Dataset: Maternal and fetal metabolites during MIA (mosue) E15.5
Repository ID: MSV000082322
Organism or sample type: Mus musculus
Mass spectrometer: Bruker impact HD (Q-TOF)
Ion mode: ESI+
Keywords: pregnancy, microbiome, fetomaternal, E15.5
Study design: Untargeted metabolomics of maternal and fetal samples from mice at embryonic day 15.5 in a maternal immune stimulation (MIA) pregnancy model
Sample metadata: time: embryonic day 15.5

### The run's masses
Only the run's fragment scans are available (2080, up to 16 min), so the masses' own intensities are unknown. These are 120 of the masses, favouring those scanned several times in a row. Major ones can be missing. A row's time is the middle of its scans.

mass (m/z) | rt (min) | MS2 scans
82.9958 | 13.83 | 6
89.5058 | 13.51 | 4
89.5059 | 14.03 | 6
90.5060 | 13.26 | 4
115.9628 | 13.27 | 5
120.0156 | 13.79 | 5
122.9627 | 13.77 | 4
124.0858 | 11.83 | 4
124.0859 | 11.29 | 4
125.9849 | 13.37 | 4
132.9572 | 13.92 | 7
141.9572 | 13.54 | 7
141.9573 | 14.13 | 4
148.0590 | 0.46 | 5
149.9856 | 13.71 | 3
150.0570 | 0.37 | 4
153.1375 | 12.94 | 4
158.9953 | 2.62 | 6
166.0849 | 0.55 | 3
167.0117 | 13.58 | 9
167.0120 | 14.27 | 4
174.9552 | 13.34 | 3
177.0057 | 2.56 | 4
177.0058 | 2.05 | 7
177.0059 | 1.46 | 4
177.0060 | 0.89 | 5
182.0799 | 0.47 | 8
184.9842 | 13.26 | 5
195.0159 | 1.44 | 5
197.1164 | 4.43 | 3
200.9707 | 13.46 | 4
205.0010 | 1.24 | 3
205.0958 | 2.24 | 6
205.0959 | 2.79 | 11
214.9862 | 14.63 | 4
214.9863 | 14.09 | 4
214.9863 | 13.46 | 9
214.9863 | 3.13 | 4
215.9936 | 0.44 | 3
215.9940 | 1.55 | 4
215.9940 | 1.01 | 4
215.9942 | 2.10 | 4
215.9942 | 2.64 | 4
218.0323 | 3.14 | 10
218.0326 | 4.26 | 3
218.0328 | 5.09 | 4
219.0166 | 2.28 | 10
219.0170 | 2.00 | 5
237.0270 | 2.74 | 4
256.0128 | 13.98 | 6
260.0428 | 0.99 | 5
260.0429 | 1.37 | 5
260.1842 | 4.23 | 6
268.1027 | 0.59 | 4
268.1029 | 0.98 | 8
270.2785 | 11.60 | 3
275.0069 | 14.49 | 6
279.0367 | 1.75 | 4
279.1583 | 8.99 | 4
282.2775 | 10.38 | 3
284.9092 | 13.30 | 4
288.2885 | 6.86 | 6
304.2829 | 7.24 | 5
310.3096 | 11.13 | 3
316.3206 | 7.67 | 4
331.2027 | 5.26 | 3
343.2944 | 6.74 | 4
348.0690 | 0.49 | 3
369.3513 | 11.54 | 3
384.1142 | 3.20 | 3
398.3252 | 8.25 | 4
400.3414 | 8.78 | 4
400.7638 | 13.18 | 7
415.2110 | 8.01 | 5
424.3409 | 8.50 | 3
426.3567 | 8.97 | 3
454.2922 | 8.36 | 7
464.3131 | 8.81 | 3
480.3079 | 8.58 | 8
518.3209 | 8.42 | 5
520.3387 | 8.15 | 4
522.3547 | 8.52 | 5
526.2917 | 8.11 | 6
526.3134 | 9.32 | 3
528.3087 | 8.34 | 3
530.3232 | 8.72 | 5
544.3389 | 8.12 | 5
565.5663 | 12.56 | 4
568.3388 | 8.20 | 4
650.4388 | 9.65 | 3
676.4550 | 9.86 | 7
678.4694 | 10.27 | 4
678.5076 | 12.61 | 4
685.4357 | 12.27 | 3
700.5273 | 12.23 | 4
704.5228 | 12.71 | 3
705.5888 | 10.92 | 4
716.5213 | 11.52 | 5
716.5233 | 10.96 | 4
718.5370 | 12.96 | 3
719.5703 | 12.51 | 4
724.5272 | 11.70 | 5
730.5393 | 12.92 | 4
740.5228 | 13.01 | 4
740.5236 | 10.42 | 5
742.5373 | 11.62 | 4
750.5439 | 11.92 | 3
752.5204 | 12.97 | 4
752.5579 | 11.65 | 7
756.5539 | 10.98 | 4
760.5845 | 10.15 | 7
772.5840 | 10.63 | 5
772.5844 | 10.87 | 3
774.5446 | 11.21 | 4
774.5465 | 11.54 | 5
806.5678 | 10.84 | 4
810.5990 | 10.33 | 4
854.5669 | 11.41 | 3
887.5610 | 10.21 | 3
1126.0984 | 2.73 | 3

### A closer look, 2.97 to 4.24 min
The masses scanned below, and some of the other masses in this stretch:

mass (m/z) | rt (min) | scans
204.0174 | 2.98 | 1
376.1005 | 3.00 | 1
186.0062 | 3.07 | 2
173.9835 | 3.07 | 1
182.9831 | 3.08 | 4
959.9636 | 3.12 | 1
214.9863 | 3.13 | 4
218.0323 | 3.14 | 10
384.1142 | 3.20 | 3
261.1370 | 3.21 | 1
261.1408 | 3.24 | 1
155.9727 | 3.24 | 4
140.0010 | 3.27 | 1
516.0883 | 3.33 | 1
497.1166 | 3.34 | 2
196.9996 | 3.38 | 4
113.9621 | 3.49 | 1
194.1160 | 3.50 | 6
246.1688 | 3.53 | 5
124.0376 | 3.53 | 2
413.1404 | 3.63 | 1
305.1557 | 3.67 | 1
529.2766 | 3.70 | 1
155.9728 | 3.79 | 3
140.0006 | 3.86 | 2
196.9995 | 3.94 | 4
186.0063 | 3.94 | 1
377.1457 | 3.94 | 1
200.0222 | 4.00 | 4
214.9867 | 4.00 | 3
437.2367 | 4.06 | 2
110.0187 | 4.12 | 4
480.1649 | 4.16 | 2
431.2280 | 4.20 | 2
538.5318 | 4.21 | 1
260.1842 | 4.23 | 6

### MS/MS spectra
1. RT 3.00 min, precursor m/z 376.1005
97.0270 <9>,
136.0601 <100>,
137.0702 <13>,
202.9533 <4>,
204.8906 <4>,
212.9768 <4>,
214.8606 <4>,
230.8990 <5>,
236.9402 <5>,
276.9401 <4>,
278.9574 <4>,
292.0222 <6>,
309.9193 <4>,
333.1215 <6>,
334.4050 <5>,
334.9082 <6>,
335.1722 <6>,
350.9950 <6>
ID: Best ion formula, uncertain: C12H19N5O7P+.
Chance of each structure for C12H18N5O7P [M+H]+: CCOP(=O)(O)OCC1OC(n2cnc3c(N)ncnc32)C(O)C1O, p=0.32; COP(=O)(OC)OCC1OC(n2cnc3c(N)ncnc32)C(O)C1O, p=0.09; not listed, p=0.59
Annotated peaks: 97.0270 = C5H5O2+; 137.0702 = C7H9N2O+; 292.0222 = C10H7N5O4P+

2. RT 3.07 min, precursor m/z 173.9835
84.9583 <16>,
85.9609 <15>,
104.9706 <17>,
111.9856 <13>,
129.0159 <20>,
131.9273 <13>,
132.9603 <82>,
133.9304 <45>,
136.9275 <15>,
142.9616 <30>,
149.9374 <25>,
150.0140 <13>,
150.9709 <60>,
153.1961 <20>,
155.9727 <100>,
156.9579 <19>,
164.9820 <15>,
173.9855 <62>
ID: Reads as inorganic or metal-containing ion.

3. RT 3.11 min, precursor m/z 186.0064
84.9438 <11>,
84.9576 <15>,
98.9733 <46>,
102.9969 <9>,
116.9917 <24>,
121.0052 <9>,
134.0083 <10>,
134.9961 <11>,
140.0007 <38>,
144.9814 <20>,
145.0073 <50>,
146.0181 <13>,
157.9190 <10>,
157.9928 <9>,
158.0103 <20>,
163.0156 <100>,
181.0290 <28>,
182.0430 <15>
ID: Probably not a sample metabolite as such: calcium adduct ion, CaC6H7N2ONa+. This scan alone may not settle the call.

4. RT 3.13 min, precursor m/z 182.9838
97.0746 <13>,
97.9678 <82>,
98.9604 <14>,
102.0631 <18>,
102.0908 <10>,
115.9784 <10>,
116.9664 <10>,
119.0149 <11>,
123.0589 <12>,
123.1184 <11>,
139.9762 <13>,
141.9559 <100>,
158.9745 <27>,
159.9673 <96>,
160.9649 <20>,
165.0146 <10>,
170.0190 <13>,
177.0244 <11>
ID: Reads as inorganic or metal-containing ion.

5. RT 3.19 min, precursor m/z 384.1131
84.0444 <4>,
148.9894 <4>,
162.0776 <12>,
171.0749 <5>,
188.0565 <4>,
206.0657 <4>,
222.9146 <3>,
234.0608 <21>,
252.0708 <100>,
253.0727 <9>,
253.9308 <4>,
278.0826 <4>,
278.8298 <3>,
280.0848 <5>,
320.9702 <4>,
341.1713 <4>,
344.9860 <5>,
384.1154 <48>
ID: Tentative: S-N6-succinyladenosine (C14H17N5O8, [M+H]+), O=C(O)CC(Nc1ncnc2c1ncn2C1OC(CO)C(O)C1O)C(=O)O, or a close isomer. Class: Nucleosides, nucleotides, and analogues > Purine nucleosides.
Annotated peaks: 162.0776 = C9H10N2O+•; 188.0565 = C8H6N5O+; 252.0708 = C9H10N5O4+; 384.1154 = C14H18N5O8+ precursor

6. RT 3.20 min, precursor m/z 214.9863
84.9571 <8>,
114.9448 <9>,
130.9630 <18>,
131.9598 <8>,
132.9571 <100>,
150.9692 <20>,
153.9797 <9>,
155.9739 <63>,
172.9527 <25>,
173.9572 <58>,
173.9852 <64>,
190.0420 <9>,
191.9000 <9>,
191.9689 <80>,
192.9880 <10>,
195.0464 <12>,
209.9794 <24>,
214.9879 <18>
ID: Reads as inorganic or metal-containing ion.

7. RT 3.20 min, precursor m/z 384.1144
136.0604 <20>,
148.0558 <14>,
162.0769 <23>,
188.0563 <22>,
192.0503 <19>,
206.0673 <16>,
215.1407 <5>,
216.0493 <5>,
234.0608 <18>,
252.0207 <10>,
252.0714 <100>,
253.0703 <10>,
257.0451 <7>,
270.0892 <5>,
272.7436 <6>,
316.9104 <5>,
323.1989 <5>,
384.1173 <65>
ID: [M+H]+ of C14H17N5O8. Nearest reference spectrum S-N6-succinyladenosine, O=C(O)CC(Nc1ncnc2c1ncn2C1OC(CO)C(O)C1O)C(=O)O; the fit is partial, so an isomer is as likely. Belongs to Nucleosides, nucleotides, and analogues / Purine nucleosides.
Annotated peaks: 162.0769 = C7H8N5+; 188.0563 = C8H6N5O+; 206.0673 = C10H10N2O3+•; 252.0714 = C9H10N5O4+; 384.1173 = C14H18N5O8+ precursor

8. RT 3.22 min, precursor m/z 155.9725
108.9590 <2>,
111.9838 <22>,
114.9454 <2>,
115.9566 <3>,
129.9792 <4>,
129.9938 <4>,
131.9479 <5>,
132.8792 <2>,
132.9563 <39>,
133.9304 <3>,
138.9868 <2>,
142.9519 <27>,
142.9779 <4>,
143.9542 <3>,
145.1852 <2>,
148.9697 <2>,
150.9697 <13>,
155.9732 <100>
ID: Reads as inorganic or metal-containing ion.

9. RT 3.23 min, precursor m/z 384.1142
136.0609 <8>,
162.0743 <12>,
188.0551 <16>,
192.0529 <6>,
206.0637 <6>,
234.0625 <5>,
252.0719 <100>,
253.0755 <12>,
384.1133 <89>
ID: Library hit: S-N6-succinyladenosine; C14H17N5O8; [M+H]+; O=C(O)CC(Nc1ncnc2c1ncn2C1OC(CO)C(O)C1O)C(=O)O.
Annotated peaks: 136.0609 = C5H6N5+ protonated adenine; 162.0743 = C6H12NO4+; 252.0719 = C9H10N5O4+ from *n1cnc2c(NC(CC(=O)O)C(=O)O)ncnc21; 384.1133 = C14H18N5O8+ precursor

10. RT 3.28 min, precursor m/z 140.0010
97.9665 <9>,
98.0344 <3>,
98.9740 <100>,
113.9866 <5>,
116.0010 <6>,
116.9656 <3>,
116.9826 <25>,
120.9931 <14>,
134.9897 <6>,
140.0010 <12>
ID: Reads as inorganic or metal-containing ion.

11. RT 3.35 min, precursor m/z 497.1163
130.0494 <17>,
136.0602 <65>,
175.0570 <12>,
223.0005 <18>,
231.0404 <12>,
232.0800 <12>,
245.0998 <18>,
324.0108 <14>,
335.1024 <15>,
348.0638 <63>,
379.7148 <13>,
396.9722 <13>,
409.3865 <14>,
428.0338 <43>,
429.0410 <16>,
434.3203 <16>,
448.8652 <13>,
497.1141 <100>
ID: Ion C18H22N6O9P+, likely [M+H]+ of C18H21N6O9P; structure open.

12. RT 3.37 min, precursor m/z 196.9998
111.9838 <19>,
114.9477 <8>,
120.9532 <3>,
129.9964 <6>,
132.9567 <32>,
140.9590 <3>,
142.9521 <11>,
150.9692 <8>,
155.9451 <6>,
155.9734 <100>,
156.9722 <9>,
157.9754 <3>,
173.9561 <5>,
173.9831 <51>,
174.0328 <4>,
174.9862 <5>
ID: Reads as inorganic or metal-containing ion.

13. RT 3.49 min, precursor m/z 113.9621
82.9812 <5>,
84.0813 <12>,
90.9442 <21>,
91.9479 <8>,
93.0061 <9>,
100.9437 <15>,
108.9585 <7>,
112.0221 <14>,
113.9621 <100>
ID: Reads as inorganic or metal-containing ion.

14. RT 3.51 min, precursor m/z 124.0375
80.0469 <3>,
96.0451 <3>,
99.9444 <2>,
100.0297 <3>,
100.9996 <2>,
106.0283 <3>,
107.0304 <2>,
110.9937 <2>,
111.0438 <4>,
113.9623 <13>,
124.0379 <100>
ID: Neutral losses: CO2 to 80.0469.

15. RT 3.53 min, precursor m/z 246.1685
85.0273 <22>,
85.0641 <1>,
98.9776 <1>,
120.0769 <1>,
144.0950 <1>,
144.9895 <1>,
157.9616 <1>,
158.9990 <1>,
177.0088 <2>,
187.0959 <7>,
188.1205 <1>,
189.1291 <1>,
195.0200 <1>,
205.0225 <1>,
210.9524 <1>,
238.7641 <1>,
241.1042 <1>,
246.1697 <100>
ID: Ion formula C12H24NO4+; adduct and structure open.
Annotated peaks: 85.0273 = C4H5O2+; 187.0959 = C9H15O4+; 246.1697 = C12H24NO4+ precursor

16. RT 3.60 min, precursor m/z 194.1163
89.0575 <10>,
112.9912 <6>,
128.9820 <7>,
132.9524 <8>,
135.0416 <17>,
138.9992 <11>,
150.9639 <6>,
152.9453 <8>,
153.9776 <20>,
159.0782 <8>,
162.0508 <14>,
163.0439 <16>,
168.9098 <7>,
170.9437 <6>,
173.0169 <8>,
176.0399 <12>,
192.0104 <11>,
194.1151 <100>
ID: Best ion formula, uncertain: C11H16NO2+. This scan alone may not settle the call. Much of the strong signal is not assigned to this ion.

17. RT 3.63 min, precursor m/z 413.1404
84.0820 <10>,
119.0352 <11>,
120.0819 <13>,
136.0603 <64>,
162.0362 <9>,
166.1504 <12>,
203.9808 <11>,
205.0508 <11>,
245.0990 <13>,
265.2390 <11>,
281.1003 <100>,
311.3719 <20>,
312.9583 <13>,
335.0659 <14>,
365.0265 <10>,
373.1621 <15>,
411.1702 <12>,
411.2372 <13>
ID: Likely N6-Threonylcarbamoyladenosine, CC(O)C(NC(=O)Nc1ncnc2c1ncn2C1OC(CO)C(O)C1O)C(=O)O or a close isomer (C15H20N6O8, [M+H]+). Likely class: Purine nucleosides.
Chance of each structure for C15H20N6O8 [M+H]+: N6-Threonylcarbamoyladenosine, CC(O)C(NC(=O)Nc1ncnc2c1ncn2C1OC(CO)C(O)C1O)C(=O)O, p=0.45; CC(O)C(N)C(=O)OC(=O)Nc1ncnc2c1ncn2C1OC(CO)C(O)C1O, p=0.07; CC(O)C(NC(=O)Nc1ncnc2c1ncn2C1(O)COC(CO)C1O)C(=O)O, p=0.06; CC(O)C(NC(=O)Nc1ncnc2c1ncn2C1(CO)OCC(O)C1O)C(=O)O, p=0.06; not listed, p=0.36
Annotated peaks: 119.0352 = C5H3N4+

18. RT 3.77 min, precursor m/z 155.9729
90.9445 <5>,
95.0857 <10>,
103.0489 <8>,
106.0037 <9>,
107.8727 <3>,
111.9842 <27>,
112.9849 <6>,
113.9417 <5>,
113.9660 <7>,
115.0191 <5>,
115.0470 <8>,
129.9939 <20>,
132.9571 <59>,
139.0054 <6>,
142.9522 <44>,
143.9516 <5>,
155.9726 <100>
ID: Reads as inorganic or metal-containing ion.

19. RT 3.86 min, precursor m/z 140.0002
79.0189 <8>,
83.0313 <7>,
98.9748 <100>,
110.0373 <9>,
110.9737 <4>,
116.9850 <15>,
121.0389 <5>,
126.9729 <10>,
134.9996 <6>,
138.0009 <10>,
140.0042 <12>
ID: Reads as inorganic or metal-containing ion.

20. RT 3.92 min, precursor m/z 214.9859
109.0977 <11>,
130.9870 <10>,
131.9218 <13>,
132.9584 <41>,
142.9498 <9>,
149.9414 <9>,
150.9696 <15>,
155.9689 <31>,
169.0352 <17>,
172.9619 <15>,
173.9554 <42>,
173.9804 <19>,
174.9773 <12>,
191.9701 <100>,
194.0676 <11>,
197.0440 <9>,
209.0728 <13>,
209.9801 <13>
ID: Reads as inorganic or metal-containing ion.

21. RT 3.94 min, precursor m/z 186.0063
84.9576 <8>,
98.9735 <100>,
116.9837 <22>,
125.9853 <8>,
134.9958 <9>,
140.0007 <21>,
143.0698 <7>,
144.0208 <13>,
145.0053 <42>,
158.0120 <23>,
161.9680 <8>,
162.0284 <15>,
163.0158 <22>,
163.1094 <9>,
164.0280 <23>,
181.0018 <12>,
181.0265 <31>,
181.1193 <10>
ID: Neutral losses: CO to 158.0120, CH2O2 to 140.0007.

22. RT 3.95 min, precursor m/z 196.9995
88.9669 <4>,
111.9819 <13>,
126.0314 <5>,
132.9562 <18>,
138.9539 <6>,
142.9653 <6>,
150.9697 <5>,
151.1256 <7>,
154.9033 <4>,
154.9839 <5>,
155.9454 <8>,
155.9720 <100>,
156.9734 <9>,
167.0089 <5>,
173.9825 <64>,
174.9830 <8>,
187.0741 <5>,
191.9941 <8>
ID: Reads as inorganic or metal-containing ion.

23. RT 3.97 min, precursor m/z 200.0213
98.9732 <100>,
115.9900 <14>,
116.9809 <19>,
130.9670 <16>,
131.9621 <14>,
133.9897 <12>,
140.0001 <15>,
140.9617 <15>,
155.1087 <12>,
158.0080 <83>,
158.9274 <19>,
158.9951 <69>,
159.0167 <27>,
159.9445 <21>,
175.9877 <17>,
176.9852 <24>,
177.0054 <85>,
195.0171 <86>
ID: Probably not a sample metabolite as such: calcium adduct ion, CaC6H10NO4+. This scan alone may not settle the call.

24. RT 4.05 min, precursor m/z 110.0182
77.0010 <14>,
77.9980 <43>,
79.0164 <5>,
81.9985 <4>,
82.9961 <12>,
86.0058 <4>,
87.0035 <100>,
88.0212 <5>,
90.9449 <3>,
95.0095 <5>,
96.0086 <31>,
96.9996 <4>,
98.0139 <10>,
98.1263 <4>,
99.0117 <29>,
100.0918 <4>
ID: Reads as inorganic or metal-containing ion.

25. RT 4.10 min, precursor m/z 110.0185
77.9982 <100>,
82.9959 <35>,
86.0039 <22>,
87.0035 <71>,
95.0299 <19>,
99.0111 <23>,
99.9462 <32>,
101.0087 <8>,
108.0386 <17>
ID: Reads as inorganic or metal-containing ion. This scan alone may not settle the call.

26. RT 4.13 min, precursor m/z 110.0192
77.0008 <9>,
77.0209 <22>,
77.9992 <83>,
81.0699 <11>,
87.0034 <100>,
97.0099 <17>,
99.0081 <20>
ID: Reads as inorganic or metal-containing ion. This scan alone may not settle the call.

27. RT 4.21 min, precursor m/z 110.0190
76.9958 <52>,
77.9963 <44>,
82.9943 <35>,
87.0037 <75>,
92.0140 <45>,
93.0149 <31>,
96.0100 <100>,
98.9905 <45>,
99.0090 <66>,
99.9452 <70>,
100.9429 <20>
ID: Reads as inorganic or metal-containing ion. This scan alone may not settle the call.

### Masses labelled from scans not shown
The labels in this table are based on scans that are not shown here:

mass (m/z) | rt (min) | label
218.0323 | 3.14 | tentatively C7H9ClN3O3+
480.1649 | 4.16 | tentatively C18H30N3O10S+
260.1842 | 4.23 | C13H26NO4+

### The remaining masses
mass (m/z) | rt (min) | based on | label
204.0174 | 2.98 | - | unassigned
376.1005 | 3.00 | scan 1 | tentatively C12H19N5O7P+
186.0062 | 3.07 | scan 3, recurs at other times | probably a calcium adduct ion (perhaps background, or a peak's tail)
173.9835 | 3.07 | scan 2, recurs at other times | probably an inorganic or metal-containing ion (perhaps background, or a peak's tail)
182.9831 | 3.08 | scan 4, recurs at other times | probably an inorganic or metal-containing ion (perhaps background, or a peak's tail)
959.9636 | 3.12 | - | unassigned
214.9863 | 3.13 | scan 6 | probably an inorganic or metal-containing ion
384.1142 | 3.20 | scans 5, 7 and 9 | putatively S-N6-succinyladenosine, C14H17N5O8 [M+H]+
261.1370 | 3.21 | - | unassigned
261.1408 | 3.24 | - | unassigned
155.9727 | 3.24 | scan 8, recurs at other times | probably an inorganic or metal-containing ion (perhaps background, or a peak's tail)
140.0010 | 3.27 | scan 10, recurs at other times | probably an inorganic or metal-containing ion (perhaps background, or a peak's tail)
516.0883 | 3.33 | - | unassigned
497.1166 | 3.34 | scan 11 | probably C18H21N6O9P [M+H]+
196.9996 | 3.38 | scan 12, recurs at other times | probably an inorganic or metal-containing ion (perhaps background, or a peak's tail)
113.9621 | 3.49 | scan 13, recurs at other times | probably an inorganic or metal-containing ion (perhaps background, or a peak's tail)
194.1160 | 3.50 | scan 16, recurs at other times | tentatively C11H16NO2+ (the spectrum may be mixed) (perhaps background, or a peak's tail)
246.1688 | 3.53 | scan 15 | C12H24NO4+
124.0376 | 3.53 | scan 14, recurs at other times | unassigned (perhaps background, or a peak's tail)
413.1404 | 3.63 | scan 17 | likely N6-Threonylcarbamoyladenosine or an isomer, C15H20N6O8 [M+H]+
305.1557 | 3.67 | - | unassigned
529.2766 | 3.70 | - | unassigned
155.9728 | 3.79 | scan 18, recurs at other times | probably an inorganic or metal-containing ion (perhaps background, or a peak's tail)
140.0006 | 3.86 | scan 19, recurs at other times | probably an inorganic or metal-containing ion (perhaps background, or a peak's tail)
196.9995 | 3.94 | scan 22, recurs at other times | probably an inorganic or metal-containing ion (perhaps background, or a peak's tail)
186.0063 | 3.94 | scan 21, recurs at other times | unassigned (perhaps background, or a peak's tail)
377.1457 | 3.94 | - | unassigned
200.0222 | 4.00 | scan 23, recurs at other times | probably a calcium adduct ion (perhaps background, or a peak's tail)
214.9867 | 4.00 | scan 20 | probably an inorganic or metal-containing ion
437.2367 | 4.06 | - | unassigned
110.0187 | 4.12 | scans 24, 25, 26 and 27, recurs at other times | probably an inorganic or metal-containing ion (perhaps background, or a peak's tail)
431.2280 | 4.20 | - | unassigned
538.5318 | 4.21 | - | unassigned